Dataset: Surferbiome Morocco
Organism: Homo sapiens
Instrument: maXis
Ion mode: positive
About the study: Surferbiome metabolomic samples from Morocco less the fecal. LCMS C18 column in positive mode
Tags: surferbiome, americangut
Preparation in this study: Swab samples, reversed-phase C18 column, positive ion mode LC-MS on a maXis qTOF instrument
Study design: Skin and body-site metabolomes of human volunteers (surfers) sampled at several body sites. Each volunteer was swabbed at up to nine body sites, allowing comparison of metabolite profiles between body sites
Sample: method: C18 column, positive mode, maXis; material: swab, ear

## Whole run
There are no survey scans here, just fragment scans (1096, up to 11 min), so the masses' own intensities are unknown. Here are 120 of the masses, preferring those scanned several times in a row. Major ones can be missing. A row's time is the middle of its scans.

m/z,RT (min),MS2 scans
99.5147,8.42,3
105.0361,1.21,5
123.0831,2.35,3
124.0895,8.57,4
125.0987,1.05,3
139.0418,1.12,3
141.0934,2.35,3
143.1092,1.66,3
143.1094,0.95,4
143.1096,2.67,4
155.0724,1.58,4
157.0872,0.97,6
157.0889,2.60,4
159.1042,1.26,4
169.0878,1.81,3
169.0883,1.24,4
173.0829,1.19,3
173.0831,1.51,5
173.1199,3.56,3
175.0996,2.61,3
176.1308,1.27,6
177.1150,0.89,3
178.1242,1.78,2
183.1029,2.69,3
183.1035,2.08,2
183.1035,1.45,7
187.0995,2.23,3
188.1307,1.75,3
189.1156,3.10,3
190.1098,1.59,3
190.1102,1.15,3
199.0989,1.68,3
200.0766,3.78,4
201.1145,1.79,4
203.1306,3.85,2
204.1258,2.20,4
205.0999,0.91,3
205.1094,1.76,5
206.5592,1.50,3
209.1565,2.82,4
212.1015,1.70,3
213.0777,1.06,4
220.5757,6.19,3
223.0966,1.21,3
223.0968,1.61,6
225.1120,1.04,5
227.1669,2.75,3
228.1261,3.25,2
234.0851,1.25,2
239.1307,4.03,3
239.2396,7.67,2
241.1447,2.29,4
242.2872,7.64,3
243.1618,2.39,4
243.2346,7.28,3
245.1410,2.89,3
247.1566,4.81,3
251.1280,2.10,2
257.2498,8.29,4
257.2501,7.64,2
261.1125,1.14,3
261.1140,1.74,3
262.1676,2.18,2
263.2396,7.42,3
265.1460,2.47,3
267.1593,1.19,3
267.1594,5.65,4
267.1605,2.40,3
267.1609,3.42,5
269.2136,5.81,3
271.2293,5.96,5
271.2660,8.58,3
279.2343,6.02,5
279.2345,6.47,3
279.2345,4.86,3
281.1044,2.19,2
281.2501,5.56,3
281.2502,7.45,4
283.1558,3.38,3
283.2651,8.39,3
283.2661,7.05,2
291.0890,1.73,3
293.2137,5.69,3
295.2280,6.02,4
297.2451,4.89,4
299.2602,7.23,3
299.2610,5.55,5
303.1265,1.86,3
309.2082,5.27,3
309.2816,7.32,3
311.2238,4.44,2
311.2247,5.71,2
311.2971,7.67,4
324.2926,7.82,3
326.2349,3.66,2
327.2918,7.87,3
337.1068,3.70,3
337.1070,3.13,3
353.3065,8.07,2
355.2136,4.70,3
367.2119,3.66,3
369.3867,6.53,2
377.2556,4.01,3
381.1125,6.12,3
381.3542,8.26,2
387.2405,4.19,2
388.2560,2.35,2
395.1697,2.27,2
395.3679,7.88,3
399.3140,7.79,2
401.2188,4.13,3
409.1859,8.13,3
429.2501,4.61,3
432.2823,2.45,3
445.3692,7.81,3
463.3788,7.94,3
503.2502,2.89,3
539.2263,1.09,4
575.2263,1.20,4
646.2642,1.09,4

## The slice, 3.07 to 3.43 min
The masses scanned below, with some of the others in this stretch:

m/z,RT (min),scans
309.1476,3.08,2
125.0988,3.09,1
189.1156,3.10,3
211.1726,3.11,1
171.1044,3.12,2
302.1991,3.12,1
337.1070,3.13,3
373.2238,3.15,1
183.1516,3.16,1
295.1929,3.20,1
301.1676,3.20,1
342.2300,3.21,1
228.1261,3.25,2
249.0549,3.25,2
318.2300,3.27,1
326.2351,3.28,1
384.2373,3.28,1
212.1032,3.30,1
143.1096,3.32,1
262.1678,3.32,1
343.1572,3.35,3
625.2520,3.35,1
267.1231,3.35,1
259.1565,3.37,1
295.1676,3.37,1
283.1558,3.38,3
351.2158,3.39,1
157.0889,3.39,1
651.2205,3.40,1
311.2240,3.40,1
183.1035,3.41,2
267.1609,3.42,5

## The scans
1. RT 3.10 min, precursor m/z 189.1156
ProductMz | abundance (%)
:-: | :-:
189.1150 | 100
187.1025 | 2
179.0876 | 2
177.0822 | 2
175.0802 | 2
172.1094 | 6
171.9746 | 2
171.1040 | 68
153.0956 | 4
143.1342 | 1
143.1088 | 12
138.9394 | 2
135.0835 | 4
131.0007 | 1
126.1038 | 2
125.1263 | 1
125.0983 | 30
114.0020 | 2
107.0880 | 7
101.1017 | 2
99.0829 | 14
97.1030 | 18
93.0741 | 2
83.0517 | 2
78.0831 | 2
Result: Tentatively Azelaic acid, O=C(O)CCCCCCCC(=O)O (C9H16O4, [M+H]+).
Ranked candidates for C9H16O4 [M+H]+:
- Azelaic acid, O=C(O)CCCCCCCC(=O)O (68%)
- none of these (32%)
Annotated peaks:
- 189.1150 = precursor
- 171.1040 = C9H15O3+ loss of H2O
- 143.1088 = C8H15O2+ loss of CH2O2
- 125.0983 = C8H13O+ loss of CH2O2 + H2O
- 107.0880 = C8H11+
- 99.0829 = C6H11O+ loss of C3H6O3
- 97.1030 = C7H13+ loss of C2H4O4

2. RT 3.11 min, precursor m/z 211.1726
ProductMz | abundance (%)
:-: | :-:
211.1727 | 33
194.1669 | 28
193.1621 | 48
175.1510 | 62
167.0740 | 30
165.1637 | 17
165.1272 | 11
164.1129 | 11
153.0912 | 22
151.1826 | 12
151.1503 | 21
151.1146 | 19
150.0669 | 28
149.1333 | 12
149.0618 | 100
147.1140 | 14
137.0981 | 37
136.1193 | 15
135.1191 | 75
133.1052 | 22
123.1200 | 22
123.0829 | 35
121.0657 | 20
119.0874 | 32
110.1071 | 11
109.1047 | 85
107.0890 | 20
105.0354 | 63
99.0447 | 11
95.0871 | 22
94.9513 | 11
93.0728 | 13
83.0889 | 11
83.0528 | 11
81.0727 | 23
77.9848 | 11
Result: Composition C13H23O2+; not identified further. May be an in-source fragment.

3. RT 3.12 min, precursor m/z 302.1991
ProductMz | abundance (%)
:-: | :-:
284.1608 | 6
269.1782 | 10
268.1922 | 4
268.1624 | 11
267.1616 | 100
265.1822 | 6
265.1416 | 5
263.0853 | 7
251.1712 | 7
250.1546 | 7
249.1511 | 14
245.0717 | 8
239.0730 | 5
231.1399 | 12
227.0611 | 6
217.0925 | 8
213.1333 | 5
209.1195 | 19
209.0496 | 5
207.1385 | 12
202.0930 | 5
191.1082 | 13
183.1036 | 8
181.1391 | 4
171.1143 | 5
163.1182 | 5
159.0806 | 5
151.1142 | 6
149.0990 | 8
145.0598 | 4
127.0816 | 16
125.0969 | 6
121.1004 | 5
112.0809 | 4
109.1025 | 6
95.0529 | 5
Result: Composition C15H28NO5+; not identified further.
Annotated peaks:
- 267.1616 = C15H23O4+ loss of H2O + NH3
- 249.1511 = C15H21O3+ loss of 2 H2O + NH3
- 231.1399 = C15H19O2+
- 209.1195 = C12H17O3+
- 207.1385 = C13H19O2+
- 191.1082 = C12H15O2+
- 183.1036 = C10H15O3+
- 159.0806 = C11H11O+
- 151.1142 = C10H15O+
- 149.0990 = C10H13O+
- 125.0969 = C8H13O+
- 109.1025 = C8H13+

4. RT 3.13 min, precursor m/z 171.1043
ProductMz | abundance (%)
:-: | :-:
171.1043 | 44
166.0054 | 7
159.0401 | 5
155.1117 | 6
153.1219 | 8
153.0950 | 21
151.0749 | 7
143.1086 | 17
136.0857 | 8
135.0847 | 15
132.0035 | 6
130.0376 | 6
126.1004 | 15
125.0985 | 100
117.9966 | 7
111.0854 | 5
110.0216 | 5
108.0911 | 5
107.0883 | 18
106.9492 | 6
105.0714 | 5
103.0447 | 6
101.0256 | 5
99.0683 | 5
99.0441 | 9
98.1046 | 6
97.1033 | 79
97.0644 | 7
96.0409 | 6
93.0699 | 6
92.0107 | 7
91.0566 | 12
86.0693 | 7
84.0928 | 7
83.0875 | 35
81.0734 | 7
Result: Appears at about the same time as scan 1, and the two masses fit one molecule, C9H16O4, as [M+H]+ there and [M+H-H2O]+ here. So this ion is probably C9H15O3+.
Ranked candidates for C9H14O3 [M+H]+:
- 3-butyl-3-methyloxolane-2,5-dione, CCCCC1(C)CC(=O)OC1=O (5%)
- 3,3,4,4-tetramethyloxane-2,6-dione, CC1(C)CC(=O)OC(=O)C1(C)C (5%)
- 3-methyl-3-propyloxane-2,6-dione, CCCC1(C)CCC(=O)OC1=O (3%)
- none of these (87%)
Annotated peaks:
- 171.1043 = precursor
- 143.1086 = C8H15O2+ loss of CO
- 125.0985 = C8H13O+ loss of CH2O2
- 105.0714 = C8H9+
- 101.0256 = C4H5O3+ loss of C5H10
- 99.0441 = C5H7O2+ loss of C4H8O
- 97.1033 = C7H13+ loss of C2H2O3
- 97.0644 = C6H9O+ loss of C3H6O2
- 93.0699 = C7H9+ loss of C2H6O3
- 91.0566 = C7H7+
- 83.0875 = C6H11+ loss of C3H4O3

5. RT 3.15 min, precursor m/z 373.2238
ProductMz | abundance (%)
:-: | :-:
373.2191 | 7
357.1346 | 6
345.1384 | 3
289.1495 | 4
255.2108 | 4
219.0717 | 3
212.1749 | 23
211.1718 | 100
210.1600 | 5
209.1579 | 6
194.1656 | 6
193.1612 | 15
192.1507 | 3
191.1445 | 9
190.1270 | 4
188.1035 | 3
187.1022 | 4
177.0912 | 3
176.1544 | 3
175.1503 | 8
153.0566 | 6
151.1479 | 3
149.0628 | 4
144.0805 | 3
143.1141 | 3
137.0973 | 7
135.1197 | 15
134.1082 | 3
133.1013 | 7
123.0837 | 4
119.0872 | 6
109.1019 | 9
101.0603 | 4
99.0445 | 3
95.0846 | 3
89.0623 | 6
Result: Tentatively CC1=C(CCC(C)OC2OC(CO)C(O)C(O)C2O)C(C)(C)CC(=O)C1 or a related isomer (C19H32O7, [M+H]+).
Annotated peaks:
- 211.1718 = C13H23O2+
- 193.1612 = C13H21O+
- 191.1445 = C13H19O+
- 175.1503 = C13H19+
- 153.0566 = C8H9O3+
- 137.0973 = C9H13O+
- 135.1197 = C10H15+
- 133.1013 = C10H13+
- 119.0872 = C9H11+
- 109.1019 = C8H13+
- 101.0603 = C5H9O2+

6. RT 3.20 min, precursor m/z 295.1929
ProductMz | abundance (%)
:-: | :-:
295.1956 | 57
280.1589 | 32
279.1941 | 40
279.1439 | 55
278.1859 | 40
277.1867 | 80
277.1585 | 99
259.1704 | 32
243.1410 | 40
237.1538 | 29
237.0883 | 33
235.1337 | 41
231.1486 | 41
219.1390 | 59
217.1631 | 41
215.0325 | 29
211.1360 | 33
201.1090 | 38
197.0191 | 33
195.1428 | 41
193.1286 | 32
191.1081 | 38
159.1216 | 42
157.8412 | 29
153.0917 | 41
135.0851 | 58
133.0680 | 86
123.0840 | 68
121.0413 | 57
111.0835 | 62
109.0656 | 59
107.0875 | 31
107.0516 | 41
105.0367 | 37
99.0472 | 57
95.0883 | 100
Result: Ion formula probably C17H27O4+. Much of the strong signal is not assigned to this ion.

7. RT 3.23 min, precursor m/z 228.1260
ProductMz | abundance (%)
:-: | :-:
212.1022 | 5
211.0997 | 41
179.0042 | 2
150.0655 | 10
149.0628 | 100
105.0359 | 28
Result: Ion formula probably C11H18NO4+. This scan alone may not settle the call. Much of the strong signal is not assigned to this ion.

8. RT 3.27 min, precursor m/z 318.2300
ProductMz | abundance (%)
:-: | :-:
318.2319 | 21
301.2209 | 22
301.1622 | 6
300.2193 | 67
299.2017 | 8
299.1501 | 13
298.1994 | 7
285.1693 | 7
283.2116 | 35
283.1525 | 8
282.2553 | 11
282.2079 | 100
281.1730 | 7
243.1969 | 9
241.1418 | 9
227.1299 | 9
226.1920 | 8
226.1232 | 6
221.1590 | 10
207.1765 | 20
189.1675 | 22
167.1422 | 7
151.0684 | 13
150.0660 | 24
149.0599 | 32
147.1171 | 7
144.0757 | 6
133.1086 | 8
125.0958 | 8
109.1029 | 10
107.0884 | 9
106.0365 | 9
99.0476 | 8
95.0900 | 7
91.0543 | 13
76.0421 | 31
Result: Ion formula probably C16H32NO5+.
Annotated peaks:
- 318.2319 = precursor
- 300.2193 = C16H30NO4+ loss of H2O
- 282.2079 = C16H28NO3+ loss of 2 H2O
- 243.1969 = C14H27O3+ loss of C2H5NO2
- 207.1765 = C14H23O+
- 149.0599 = C9H9O2+
- 147.1171 = C11H15+
- 125.0958 = C8H13O+
- 109.1029 = C8H13+
- 91.0543 = C7H7+

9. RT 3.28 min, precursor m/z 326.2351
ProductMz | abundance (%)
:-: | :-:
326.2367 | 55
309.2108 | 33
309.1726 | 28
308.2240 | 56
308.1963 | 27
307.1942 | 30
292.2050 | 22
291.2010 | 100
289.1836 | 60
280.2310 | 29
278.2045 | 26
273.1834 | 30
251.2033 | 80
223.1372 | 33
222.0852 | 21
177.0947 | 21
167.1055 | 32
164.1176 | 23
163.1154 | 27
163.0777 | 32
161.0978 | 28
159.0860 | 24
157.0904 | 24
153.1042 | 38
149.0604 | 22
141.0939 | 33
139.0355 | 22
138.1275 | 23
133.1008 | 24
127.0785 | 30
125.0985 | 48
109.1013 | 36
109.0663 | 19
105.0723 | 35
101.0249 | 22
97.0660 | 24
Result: Composition C18H32NO4+; not identified further.
Annotated peaks:
- 326.2367 = precursor
- 309.2108 = C18H29O4+ loss of NH3
- 308.2240 = C18H30NO3+ loss of H2O
- 291.2010 = C18H27O3+ loss of H2O + NH3
- 280.2310 = C17H30NO2+ loss of CH2O2
- 251.2033 = C16H27O2+ loss of C2H5NO2
- 163.0777 = C10H11O2+
- 161.0978 = C11H13O+
- 149.0604 = C9H9O2+
- 141.0939 = C8H13O2+
- 138.1275 = C9H16N+
- 133.1008 = C10H13+
- 125.0985 = C8H13O+
- 109.1013 = C8H13+
- 109.0663 = C7H9O+
- 105.0723 = C8H9+
- 101.0249 = C4H5O3+
- 97.0660 = C6H9O+

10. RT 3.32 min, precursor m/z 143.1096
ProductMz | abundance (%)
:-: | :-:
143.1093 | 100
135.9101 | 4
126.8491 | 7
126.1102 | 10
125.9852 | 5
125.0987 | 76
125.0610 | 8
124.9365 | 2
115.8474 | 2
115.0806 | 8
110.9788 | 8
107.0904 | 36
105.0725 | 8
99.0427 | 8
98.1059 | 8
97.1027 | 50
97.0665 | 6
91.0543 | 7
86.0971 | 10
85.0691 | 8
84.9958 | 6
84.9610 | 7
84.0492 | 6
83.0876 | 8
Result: Mass differences fit H2O to 125.0987, C2H4O2 to 83.0876. Low-mass fragments fit 125.0987 C8H13O+, 97.1027 C7H13+, 83.0876 C6H11+.

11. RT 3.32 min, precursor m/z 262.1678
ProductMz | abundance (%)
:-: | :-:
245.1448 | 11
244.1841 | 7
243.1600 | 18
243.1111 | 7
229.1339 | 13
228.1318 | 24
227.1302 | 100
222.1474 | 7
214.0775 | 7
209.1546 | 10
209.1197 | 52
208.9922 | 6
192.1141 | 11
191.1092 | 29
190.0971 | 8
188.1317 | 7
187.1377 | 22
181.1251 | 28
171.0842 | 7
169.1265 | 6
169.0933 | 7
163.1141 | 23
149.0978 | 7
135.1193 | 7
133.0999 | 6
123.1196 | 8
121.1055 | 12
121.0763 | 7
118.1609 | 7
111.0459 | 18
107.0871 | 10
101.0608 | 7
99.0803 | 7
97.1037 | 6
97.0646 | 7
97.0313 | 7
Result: Composition C12H24NO5+; not identified further.
Annotated peaks:
- 227.1302 = C12H19O4+ loss of H2O + NH3
- 209.1197 = C12H17O3+ loss of 2 H2O + NH3
- 191.1092 = C12H15O2+
- 188.1317 = C9H18NO3+ loss of C3H6O2
- 181.1251 = C11H17O2+
- 163.1141 = C11H15O+
- 149.0978 = C10H13O+
- 135.1193 = C10H15+
- 123.1196 = C9H15+
- 111.0459 = C6H7O2+
- 107.0871 = C8H11+
- 101.0608 = C5H9O2+
- 99.0803 = C6H11O+
- 97.1037 = C7H13+
- 97.0646 = C6H9O+

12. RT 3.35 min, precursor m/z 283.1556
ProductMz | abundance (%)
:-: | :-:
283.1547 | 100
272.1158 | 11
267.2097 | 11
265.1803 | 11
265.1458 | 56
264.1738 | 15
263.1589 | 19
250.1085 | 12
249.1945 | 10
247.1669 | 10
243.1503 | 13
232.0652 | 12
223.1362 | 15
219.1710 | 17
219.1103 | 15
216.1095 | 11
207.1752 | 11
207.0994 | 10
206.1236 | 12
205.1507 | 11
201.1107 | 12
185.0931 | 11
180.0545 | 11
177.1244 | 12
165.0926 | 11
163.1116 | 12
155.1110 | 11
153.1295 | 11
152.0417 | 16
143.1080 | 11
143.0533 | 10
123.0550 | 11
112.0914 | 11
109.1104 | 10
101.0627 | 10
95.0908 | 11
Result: Ion formula probably C15H23O5+. Much of the strong signal is not assigned to this ion.

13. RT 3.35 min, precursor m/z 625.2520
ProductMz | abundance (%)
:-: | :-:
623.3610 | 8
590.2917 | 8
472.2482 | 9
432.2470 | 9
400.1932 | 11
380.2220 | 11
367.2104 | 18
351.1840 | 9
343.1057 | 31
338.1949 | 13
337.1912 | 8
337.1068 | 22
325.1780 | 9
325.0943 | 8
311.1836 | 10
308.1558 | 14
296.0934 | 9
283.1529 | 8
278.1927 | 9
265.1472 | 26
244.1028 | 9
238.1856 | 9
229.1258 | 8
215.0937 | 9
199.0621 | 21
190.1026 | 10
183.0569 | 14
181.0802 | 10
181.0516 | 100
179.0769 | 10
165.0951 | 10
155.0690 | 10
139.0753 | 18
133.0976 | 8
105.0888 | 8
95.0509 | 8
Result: Ion formula probably C30H41O14+.
Ranked candidates for C30H40O14 [M+H]+:
- COc1cc(C(=O)OCC2OC(OC3CC4(C)COC(C)(C3)C4(O)C=CC(C)=CC(=O)O)C(O)C(O)C2O)cc(OC)c1O (29%)
- none of these (71%)
Annotated peaks:
- 367.2104 = C27H27O+
- 351.1840 = C19H27O6+
- 343.1057 = C15H19O9+
- 337.1912 = C15H29O8+
- 325.0943 = C15H17O8+
- 311.1836 = C24H23+
- 283.1529 = C22H19+
- 265.1472 = C15H21O4+
- 229.1258 = C15H17O2+
- 215.0937 = C10H15O5+
- 199.0621 = C9H11O5+
- 181.0516 = C9H9O4+
- 139.0753 = C8H11O2+
- 95.0509 = C6H7O+

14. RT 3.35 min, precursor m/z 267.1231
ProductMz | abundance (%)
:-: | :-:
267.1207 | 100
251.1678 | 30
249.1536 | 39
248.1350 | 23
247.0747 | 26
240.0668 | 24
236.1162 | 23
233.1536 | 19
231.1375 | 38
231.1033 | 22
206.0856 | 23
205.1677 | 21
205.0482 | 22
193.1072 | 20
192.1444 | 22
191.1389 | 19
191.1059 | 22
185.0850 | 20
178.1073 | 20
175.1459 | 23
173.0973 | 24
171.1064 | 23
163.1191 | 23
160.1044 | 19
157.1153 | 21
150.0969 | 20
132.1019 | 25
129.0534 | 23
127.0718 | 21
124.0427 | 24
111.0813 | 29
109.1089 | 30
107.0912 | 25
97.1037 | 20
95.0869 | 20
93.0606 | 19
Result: Ion formula probably C12H20NaO5+. Another ion of the same compound would help confirm this. Much of the strong signal is not assigned to this ion.

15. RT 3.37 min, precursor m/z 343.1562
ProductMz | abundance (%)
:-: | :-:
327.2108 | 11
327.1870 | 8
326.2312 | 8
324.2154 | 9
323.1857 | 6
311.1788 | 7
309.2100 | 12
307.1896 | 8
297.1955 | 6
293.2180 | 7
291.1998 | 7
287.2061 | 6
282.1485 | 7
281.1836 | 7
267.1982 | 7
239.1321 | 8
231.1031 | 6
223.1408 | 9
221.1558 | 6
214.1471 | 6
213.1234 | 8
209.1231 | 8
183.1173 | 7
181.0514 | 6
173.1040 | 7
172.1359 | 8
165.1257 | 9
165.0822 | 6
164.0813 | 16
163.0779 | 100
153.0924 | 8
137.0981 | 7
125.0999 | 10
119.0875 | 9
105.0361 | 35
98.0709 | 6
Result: Likely Di(propylene glycol) dibenzoate, CC(COCC(C)OC(=O)c1ccccc1)OC(=O)c1ccccc1 or a close isomer (C20H22O5, [M+H]+). Likely class: Benzene and substituted derivatives.
Ranked candidates for C20H22O5 [M+H]+:
- Di(propylene glycol) dibenzoate, CC(COCC(C)OC(=O)c1ccccc1)OC(=O)c1ccccc1 (43%)
- 3-(3-benzoyloxypropoxy)propyl benzoate, O=C(OCCCOCCCOC(=O)c1ccccc1)c1ccccc1 (6%)
- 2-(2-benzoyloxypropoxy)propyl benzoate, CC(COC(=O)c1ccccc1)OCC(C)OC(=O)c1ccccc1 (6%)
- none of these (45%)
Annotated peaks:
- 239.1321 = C13H19O4+
- 231.1031 = C14H15O3+
- 183.1173 = C14H15+
- 181.0514 = C9H9O4+
- 163.0779 = C10H11O2+
- 153.0924 = C9H13O2+
- 137.0981 = C9H13O+
- 119.0875 = C9H11+
- 105.0361 = C7H5O+

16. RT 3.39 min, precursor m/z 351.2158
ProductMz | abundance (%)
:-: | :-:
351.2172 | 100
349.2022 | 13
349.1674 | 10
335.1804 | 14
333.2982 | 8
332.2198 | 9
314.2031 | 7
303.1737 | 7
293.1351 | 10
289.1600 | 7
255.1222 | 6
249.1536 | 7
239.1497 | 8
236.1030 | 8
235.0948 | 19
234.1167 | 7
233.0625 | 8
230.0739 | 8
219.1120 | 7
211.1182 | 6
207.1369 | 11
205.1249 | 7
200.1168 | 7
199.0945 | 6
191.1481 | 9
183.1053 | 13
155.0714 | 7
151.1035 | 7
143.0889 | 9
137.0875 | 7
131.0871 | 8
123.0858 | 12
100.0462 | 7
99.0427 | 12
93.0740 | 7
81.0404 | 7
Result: Ion formula probably C18H32NaO5+. Another ion of the same compound would help confirm this.

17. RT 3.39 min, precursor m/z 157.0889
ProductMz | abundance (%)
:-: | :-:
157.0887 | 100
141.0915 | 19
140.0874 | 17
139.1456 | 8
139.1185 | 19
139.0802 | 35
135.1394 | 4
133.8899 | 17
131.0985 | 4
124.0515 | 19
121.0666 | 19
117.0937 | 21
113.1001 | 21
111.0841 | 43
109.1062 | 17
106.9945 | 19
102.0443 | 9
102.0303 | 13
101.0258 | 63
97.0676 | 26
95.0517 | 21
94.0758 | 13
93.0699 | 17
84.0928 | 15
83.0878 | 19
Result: Mass differences fit CO2 to 113.1001, CH2O2 to 111.0841, C4H8 to 101.0258, C2H4O2 to 97.0676. Low-mass fragments fit 117.0937 C6H13O2+, 83.0878 C6H11+.

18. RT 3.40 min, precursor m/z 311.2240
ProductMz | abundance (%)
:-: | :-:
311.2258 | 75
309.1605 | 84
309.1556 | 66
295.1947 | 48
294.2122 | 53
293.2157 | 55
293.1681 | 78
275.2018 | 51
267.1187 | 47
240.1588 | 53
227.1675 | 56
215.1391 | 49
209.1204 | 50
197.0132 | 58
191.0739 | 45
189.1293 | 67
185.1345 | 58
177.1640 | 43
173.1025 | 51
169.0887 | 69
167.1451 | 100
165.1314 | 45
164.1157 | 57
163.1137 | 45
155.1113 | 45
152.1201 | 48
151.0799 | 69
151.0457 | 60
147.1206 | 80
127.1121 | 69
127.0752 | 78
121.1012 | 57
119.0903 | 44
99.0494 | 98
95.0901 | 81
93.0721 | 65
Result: Ion formula probably C18H31O4+. Much of the strong signal is not assigned to this ion.

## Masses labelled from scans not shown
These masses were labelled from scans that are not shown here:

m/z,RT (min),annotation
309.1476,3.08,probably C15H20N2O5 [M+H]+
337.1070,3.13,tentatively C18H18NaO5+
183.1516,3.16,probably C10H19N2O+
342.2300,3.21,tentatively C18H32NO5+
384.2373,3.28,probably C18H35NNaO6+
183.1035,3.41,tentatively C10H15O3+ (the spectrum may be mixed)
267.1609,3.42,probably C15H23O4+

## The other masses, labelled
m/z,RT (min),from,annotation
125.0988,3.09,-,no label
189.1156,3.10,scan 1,"tentatively Azelaic acid, C9H16O4 [M+H]+"
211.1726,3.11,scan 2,probably C13H23O2+
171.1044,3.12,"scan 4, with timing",probably [M+H-H2O]+ of the molecule that gives 189.1156 (tentatively Azelaic acid)
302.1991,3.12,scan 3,C15H28NO5+
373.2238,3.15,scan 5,"tentatively CC1=C(CCC(C)OC2OC(CO)C(O)C(O)C2O)C(C)(C)CC(=O)C1 or an isomer, C19H32O7 [M+H]+"
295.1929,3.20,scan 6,tentatively C17H27O4+ (the spectrum may be mixed)
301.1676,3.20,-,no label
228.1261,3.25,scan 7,tentatively C11H18NO4+ (the spectrum may be mixed)
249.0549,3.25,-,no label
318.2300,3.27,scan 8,tentatively C16H32NO5+
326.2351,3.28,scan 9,C18H32NO4+
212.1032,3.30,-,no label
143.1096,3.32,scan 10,no label
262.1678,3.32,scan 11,C12H24NO5+
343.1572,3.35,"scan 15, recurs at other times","likely Di(propylene glycol) dibenzoate or an isomer, C20H22O5 [M+H]+, usually a lab contaminant (perhaps background, or a peak's tail)"
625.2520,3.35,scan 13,tentatively C30H41O14+
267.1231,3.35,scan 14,tentatively C12H20NaO5+ (the spectrum may be mixed)
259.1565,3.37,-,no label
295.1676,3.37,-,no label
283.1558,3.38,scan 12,tentatively C15H23O5+ (the spectrum may be mixed)
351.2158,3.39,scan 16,tentatively C18H32NaO5+
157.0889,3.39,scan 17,no label
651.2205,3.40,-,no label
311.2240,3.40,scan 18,tentatively C18H31O4+ (the spectrum may be mixed)

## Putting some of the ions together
- At 3.10 min, 2 masses probably come from one molecule, tentatively Azelaic acid (C9H16O4): 189.1156 [M+H]+ and 171.1044 [M+H-H2O]+.